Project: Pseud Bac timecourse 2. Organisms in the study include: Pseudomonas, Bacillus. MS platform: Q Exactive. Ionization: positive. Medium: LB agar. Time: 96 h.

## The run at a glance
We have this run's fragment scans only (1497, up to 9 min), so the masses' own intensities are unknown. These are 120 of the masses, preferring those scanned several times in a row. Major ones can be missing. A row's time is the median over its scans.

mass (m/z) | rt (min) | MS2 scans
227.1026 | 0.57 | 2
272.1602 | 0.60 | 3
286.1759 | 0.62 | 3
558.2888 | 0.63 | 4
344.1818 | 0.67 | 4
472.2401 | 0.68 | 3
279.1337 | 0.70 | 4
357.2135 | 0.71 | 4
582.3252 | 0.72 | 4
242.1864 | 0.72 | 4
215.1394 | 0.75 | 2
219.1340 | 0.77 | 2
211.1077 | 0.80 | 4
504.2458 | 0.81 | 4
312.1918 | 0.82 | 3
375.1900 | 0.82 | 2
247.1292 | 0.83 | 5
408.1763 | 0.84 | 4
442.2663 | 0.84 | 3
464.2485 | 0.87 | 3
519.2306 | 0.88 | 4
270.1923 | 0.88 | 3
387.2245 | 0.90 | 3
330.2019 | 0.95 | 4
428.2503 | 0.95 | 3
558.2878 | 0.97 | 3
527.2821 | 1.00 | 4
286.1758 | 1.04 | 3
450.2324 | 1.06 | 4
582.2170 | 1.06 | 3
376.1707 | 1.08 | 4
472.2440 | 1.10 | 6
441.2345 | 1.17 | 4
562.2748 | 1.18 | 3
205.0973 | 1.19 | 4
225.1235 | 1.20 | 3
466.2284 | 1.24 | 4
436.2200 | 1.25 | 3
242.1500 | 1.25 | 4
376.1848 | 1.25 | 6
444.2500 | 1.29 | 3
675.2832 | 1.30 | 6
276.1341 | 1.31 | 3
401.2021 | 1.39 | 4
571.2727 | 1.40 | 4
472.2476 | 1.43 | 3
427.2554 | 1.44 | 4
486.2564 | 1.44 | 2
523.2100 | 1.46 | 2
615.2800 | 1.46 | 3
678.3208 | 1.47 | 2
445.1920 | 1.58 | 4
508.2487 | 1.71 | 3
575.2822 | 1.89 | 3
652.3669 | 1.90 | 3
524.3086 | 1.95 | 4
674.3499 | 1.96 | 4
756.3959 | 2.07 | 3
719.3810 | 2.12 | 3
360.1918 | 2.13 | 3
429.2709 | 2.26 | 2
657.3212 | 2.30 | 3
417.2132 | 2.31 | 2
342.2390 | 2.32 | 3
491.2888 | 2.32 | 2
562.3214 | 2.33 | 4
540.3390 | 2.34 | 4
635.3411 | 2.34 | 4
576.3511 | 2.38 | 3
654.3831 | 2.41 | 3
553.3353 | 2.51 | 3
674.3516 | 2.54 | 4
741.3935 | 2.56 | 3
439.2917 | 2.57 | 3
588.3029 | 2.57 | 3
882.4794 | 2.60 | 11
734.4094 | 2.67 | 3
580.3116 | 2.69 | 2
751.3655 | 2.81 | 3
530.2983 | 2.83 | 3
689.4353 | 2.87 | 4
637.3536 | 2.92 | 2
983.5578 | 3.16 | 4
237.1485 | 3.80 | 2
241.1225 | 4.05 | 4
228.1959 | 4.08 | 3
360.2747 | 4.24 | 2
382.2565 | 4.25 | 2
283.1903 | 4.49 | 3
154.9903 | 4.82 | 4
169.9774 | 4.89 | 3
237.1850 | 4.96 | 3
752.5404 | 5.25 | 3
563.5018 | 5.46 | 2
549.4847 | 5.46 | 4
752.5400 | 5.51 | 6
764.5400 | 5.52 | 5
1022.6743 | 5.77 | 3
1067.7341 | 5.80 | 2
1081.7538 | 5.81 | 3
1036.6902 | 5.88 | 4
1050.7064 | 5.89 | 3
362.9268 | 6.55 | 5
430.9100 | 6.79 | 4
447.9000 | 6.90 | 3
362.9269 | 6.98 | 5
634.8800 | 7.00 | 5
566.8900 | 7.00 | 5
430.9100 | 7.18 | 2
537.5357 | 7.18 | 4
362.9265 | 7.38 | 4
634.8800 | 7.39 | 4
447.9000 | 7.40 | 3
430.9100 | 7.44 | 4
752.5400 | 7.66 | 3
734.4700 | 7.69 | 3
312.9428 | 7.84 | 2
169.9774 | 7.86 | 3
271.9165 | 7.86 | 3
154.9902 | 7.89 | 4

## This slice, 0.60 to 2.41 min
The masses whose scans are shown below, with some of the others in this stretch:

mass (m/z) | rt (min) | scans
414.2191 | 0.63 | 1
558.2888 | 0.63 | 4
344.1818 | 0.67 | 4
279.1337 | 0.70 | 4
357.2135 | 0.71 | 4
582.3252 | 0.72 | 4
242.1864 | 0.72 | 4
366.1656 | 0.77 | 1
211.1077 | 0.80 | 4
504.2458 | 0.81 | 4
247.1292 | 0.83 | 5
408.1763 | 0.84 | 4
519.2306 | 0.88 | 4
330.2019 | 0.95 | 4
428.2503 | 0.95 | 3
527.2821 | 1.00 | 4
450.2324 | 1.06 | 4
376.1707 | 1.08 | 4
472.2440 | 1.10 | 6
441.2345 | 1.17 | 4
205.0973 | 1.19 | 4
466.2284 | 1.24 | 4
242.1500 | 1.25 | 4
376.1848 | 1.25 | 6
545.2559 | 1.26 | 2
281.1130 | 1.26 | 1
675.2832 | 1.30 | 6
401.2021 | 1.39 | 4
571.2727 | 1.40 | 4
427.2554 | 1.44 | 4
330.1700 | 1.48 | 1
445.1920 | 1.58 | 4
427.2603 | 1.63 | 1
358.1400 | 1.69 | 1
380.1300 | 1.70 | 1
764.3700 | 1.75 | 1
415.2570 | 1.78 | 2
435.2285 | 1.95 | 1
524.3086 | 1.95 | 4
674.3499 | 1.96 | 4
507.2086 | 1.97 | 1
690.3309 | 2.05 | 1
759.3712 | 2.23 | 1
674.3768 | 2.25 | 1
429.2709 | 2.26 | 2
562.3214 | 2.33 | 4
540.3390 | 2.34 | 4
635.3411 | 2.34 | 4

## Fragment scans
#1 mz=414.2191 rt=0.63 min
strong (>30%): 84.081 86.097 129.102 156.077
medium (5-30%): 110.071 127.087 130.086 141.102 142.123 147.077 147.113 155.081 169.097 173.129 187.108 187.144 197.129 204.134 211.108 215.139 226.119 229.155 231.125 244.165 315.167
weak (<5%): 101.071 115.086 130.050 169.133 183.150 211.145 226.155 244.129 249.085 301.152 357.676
By mass alone: 173.129 C8H17N2O2+, 169.097 C8H13N2O2+, 156.077 C6H10N3O2+, 155.081 C7H11N2O2+, 147.113 C6H15N2O2+, 147.077 C5H11N2O3+, 142.123 C8H16NO+, 141.102 C7H13N2O+, 130.086 C6H12NO2+, 129.102 C6H13N2O+, 127.087 C6H11N2O+, 110.071 C5H8N3+, 86.097 C5H12N+, 84.081 C5H10N+. Possible markers: 110.071 (histidine immonium), 86.097 (leucine or isoleucine immonium), 84.081 (lysine or pipecolate immonium). No formula scored well. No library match.

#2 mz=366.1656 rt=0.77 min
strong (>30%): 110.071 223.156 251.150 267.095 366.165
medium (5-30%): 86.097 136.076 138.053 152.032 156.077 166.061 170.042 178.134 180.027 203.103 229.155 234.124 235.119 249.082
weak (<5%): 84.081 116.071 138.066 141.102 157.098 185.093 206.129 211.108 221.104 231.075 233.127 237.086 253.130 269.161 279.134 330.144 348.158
Ion C15H25N3NaO6+, likely [M+Na]+ of C15H25N3O6; structure open. (p = 0.87).
Ranked candidates for C15H25N3O6 [M+Na]+: Pro-Glu-Val, CC(C)C(NC(=O)C(CCC(=O)O)NC(=O)C1CCCN1)C(=O)O 0.49 | other 0.51
Peaks: 86.097: C5H12N+ | 110.071: C5H8N3+ | 116.071: C5H10NO2+ | 136.076: C8H10NO+ | 138.053: C5H9NNaO2+ | 138.066: C6H8N3O+ | 152.032: C5H7NNaO3+ | 156.077: C6H10N3O2+ | 157.098: C7H13N2O2+ | 166.061: C7H8N3O2+ | 170.042: C5H9NNaO4+ | 178.134: C10H16N3+ | 180.027: C6H7NNaO4+ | 203.103: C8H15N2O4+ | 229.155: C11H21N2O3+ | 231.075: C10H12N2NaO3+ | 233.127: C11H18N2NaO2+ | 234.124: C12H16N3O2+ | 267.095: C10H16N2NaO5+ (loss of C5H9NO) | 366.165: precursor

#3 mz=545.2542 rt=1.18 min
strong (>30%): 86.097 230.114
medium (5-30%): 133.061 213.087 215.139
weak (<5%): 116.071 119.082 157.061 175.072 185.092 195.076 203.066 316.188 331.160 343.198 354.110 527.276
Tentative composition C22H37N6O10+. A better scan would help confirm this. (p = 0.58).
Peaks: 86.097: C5H12N+ | 133.061: C4H9N2O3+ | 213.087: C9H13N2O4+ | 215.139: C10H19N2O3+ | 230.114: C9H16N3O4+

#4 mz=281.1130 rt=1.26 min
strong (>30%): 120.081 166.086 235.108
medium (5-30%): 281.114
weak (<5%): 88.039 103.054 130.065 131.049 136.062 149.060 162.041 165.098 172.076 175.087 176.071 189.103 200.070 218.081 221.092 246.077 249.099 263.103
[M+H]+ of C13H16N2O5; best candidate, uncertain: beta-aspartyl-phenylalanine, NC(CC(=O)NC(Cc1ccccc1)C(=O)O)C(=O)O. (p = 0.59).
Ranked candidates for C13H16N2O5 [M+H]+: beta-aspartyl-phenylalanine, NC(CC(=O)NC(Cc1ccccc1)C(=O)O)C(=O)O 0.59 | Asp-Phe, NC(CC(=O)O)C(=O)NC(Cc1ccccc1)C(=O)O 0.05 | other 0.36
Peaks: 88.039: C3H6NO2+ | 120.081: C8H10N+ | 166.086: C9H12NO2+ | 235.108: C12H15N2O3+ (loss of CH2O2) | 281.114: precursor

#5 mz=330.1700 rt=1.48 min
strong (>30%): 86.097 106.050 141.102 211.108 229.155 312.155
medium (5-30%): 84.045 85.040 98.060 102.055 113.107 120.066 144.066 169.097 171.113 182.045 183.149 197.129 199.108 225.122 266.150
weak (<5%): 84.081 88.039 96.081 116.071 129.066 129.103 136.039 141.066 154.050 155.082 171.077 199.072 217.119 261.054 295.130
By mass alone: 169.097 C8H13N2O2+, 144.066 C6H10NO3+, 141.102 C7H13N2O+, 120.066 C4H10NO3+, 113.107 C6H13N2+, 106.050 C3H8NO3+, 102.055 C4H8NO2+, 98.060 C5H8NO+, 86.097 C5H12N+, 85.040 C3H5N2O+, 84.045 C4H6NO+. Possible markers: 86.097 (leucine or isoleucine immonium). No formula scored well. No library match.

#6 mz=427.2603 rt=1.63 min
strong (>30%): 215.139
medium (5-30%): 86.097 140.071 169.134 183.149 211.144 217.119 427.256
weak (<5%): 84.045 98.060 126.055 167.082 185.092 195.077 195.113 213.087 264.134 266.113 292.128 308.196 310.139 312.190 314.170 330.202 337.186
By mass alone: 169.134 C9H17N2O+, 140.071 C7H10NO2+, 86.097 C5H12N+. Tentative formulas, best first: C25H35N2O4+, score 0.09. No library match.

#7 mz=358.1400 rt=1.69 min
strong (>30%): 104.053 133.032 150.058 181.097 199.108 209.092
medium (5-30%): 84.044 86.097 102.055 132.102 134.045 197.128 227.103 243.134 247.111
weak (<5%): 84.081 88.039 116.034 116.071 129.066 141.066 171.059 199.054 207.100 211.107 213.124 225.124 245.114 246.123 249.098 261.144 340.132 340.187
By mass alone: 132.102 C6H14NO2+, 102.055 C4H8NO2+, 86.097 C5H12N+, 84.044 C4H6NO+. Possible markers: 84.044 (glutamate or glutamine fragment). No formula scored well. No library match.

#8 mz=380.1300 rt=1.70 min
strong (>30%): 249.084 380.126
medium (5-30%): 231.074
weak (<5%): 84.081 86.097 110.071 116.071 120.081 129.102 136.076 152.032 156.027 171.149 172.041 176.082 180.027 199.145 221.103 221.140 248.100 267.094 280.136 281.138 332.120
By mass alone: 129.102 C6H13N2O+, 116.071 C5H10NO2+, 110.071 C5H8N3+, 86.097 C5H12N+. No formula scored well. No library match.

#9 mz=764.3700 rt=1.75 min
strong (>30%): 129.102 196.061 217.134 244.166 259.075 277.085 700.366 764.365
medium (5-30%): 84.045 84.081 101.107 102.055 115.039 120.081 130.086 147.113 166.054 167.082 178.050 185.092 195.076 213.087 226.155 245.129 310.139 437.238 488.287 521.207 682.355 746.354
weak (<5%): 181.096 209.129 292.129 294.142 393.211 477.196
By mass alone: 167.082 C8H11N2O2+, 147.113 C6H15N2O2+, 130.086 C6H12NO2+, 129.102 C6H13N2O+, 120.081 C8H10N+, 115.039 C5H7O3+, 102.055 C4H8NO2+, 101.107 C5H13N2+, 84.081 C5H10N+, 84.045 C4H6NO+. Possible markers: 84.081 (lysine or pipecolate immonium). No formula scored well. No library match.

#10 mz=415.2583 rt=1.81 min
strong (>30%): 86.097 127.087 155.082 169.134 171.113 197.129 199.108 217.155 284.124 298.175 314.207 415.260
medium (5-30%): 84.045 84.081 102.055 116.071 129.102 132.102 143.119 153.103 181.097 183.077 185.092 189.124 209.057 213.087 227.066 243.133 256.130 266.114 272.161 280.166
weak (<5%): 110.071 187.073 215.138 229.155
By mass alone: 171.113 C8H15N2O2+, 169.134 C9H17N2O+, 155.082 C7H11N2O2+, 153.103 C8H13N2O+, 132.102 C6H14NO2+, 129.102 C6H13N2O+, 127.087 C6H11N2O+, 116.071 C5H10NO2+, 102.055 C4H8NO2+, 86.097 C5H12N+, 84.081 C5H10N+, 84.045 C4H6NO+. Possible markers: 86.097 (leucine or isoleucine immonium), 84.081 (lysine or pipecolate immonium). Tentative formulas, best first: C24H35N2O4+, score 0.15. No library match.

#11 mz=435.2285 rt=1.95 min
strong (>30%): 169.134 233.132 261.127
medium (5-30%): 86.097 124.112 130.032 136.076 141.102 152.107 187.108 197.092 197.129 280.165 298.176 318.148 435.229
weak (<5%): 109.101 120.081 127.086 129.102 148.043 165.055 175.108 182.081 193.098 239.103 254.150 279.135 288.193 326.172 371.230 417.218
Ion C18H35N4O6S+, likely [M+H]+ of C18H34N4O6S; structure open. (p = 0.73).
Peaks: 86.097: C5H12N+ | 124.112: C8H14N+ | 130.032: C5H8NOS+ | 136.076: C8H10NO+ | 141.102: C7H13N2O+ | 152.107: C9H14NO+ | 169.134: C9H17N2O+ | 187.108: C8H15N2O3+ | 197.092: C9H13N2O3+ | 197.129: C10H17N2O2+ | 261.127: C11H21N2O3S+ | 280.165: C14H22N3O3+ | 298.176: C14H24N3O4+ | 318.148: C13H24N3O4S+ | 371.230: C17H31N4O5+ (loss of CH4OS) | 435.229: precursor

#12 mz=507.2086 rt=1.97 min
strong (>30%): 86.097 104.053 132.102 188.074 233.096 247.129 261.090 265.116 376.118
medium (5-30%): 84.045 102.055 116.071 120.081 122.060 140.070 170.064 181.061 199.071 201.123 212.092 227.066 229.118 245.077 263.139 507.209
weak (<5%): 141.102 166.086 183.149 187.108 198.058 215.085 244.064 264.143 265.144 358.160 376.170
By mass alone: 140.070 C7H10NO2+, 132.102 C6H14NO2+, 122.060 C7H8NO+, 120.081 C8H10N+, 116.071 C5H10NO2+, 102.055 C4H8NO2+, 86.097 C5H12N+, 84.045 C4H6NO+. Possible markers: 120.081 (phenylalanine immonium), 86.097 (leucine or isoleucine immonium). No formula scored well. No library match.

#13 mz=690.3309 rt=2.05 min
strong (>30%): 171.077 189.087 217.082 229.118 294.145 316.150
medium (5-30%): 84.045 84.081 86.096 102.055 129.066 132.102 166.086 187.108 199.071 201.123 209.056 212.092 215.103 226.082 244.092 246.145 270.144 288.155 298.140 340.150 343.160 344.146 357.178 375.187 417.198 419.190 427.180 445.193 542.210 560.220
Tentative composition C28H48N7O13+. (p = 0.59).
Peaks: 84.045: C4H6NO+ | 84.081: C5H10N+ | 86.096: C5H12N+ | 102.055: C4H8NO2+ | 129.066: C5H9N2O2+ | 132.102: C6H14NO2+ | 166.086: C9H12NO2+ | 171.077: C7H11N2O3+ | 187.108: C8H15N2O3+ | 189.087: C7H13N2O4+ | 199.071: C8H11N2O4+ | 201.123: C9H17N2O3+ | 209.056: C9H9N2O4+ | 212.092: C10H14NO4+ | 215.103: C9H15N2O4+ | 217.082: C8H13N2O5+ | 226.082: C9H12N3O4+ | 229.118: C10H17N2O4+ | 244.092: C9H14N3O5+ | 246.145: C10H20N3O4+ | 270.144: C12H20N3O4+ | 288.155: C12H22N3O5+ | 294.145: C14H20N3O4+ | 316.150: C13H22N3O6+ | 340.150: C15H22N3O6+ | 357.178: C15H25N4O6+ | 542.210: C22H32N5O11+ | 560.220: C22H34N5O12+

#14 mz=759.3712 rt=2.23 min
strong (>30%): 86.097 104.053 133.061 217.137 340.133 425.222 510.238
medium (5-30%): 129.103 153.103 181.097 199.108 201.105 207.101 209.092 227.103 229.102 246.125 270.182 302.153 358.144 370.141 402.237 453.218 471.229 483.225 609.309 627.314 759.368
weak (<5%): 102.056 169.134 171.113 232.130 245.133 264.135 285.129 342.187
Tentative composition C32H55N8O11S+. (p = 0.64).
Ranked candidates for C32H54N8O11S [M+H]+: CSCCC(NC(=O)C1CCCN1C(=O)C(N)CCC(=O)O)C(=O)NC(CC(C)C)C(=O)NCC(=O)NC(C(=O)NC(CC(N)=O)C(=O)O)C(C)C (in silico) 0.16 | other 0.84
Peaks: 86.097: C5H12N+ | 102.056: C4H8NO2+ | 104.053: C4H10NS+ | 129.103: C6H13N2O+ | 133.061: C4H9N2O3+ | 153.103: C8H13N2O+ | 171.113: C8H15N2O2+ | 181.097: C9H13N2O2+ | 217.137: C10H21N2OS+ | 229.102: C18H13+ | 232.130: C10H14N7+ | 264.135: C13H18N3O3+ | 270.182: C13H24N3O3+ | 759.368: precursor

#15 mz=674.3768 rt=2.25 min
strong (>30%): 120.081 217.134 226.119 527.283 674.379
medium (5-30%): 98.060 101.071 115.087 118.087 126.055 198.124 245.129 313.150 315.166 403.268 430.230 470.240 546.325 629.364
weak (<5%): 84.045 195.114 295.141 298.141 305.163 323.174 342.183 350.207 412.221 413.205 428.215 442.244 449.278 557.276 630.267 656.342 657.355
By mass alone: 126.055 C6H8NO2+, 120.081 C8H10N+, 118.087 C5H12NO2+, 115.087 C5H11N2O+, 101.071 C4H9N2O+, 98.060 C5H8NO+, 84.045 C4H6NO+. Possible markers: 120.081 (phenylalanine immonium). No formula scored well. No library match.

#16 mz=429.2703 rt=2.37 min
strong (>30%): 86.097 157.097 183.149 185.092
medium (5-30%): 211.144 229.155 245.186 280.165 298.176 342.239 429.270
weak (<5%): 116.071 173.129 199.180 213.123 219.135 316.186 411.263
Ion C20H37N4O6+, likely [M+H]+ of C20H36N4O6; structure open. (p = 0.90).
Peaks: 86.097: C5H12N+ | 157.097: C7H13N2O2+ | 183.149: C10H19N2O+ | 185.092: C8H13N2O3+ | 211.144: C11H19N2O2+ | 229.155: C11H21N2O3+ | 245.186: C12H25N2O3+ | 280.165: C14H22N3O3+ | 298.176: C14H24N3O4+ | 342.239: C17H32N3O4+ (loss of C3H5NO2) | 429.270: precursor

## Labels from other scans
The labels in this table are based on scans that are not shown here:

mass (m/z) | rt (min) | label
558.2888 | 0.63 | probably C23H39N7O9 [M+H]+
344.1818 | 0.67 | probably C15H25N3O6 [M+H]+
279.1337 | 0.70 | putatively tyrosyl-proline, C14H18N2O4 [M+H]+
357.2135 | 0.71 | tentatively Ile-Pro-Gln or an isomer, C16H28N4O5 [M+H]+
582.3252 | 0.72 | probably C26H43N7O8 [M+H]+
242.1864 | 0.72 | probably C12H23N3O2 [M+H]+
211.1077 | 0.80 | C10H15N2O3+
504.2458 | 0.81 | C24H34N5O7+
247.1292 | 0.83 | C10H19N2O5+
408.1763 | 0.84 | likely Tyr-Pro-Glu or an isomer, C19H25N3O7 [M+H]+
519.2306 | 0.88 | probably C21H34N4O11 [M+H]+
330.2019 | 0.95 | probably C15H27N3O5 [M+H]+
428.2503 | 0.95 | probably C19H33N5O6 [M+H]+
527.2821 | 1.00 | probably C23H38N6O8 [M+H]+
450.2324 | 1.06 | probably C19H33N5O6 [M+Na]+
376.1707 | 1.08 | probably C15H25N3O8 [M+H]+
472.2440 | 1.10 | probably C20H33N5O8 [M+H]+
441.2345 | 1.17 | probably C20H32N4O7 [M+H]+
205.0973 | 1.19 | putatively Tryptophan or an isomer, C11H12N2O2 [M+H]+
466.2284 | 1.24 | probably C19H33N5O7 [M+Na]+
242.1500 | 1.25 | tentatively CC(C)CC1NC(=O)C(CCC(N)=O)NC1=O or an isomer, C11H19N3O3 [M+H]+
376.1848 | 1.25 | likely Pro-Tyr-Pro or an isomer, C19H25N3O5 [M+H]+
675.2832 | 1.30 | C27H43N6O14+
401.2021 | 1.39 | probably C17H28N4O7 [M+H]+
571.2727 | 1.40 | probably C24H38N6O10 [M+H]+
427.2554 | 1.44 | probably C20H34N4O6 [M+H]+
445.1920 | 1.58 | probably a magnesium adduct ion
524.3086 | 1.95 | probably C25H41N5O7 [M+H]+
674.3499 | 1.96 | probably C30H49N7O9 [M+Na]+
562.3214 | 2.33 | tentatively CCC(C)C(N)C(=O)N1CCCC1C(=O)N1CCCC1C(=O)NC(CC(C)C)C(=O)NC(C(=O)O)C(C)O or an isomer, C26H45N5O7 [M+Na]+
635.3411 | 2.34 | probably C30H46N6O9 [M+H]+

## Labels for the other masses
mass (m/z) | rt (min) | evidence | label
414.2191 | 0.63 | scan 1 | unknown
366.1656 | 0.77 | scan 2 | probably C15H25N3O6 [M+Na]+
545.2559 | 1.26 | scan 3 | tentatively C22H37N6O10+
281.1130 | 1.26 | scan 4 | tentatively beta-aspartyl-phenylalanine, C13H16N2O5 [M+H]+
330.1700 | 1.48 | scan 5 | unknown
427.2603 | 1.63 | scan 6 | unknown
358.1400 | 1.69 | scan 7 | unknown
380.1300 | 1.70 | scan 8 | unknown
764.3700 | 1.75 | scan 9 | unknown
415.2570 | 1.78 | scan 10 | unknown
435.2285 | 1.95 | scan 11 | probably C18H34N4O6S [M+H]+
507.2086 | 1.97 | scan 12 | unknown
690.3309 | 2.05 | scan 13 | tentatively C28H48N7O13+
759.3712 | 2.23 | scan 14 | tentatively C32H55N8O11S+
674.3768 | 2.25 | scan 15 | unknown
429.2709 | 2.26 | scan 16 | probably C20H36N4O6 [M+H]+
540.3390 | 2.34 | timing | probably [M+H]+ of the molecule that gives 562.3214 (C26H45N5O7)

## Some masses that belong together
- At 2.33 min, 2 masses probably come from one molecule, tentatively CCC(C)C(N)C(=O)N1CCCC1C(=O)N1CCCC1C(=O)NC(CC(C)C)C(=O)NC(C(=O)O)C(C)O or an isomer (C26H45N5O7): 562.3214 [M+Na]+ and 540.3390 [M+H]+.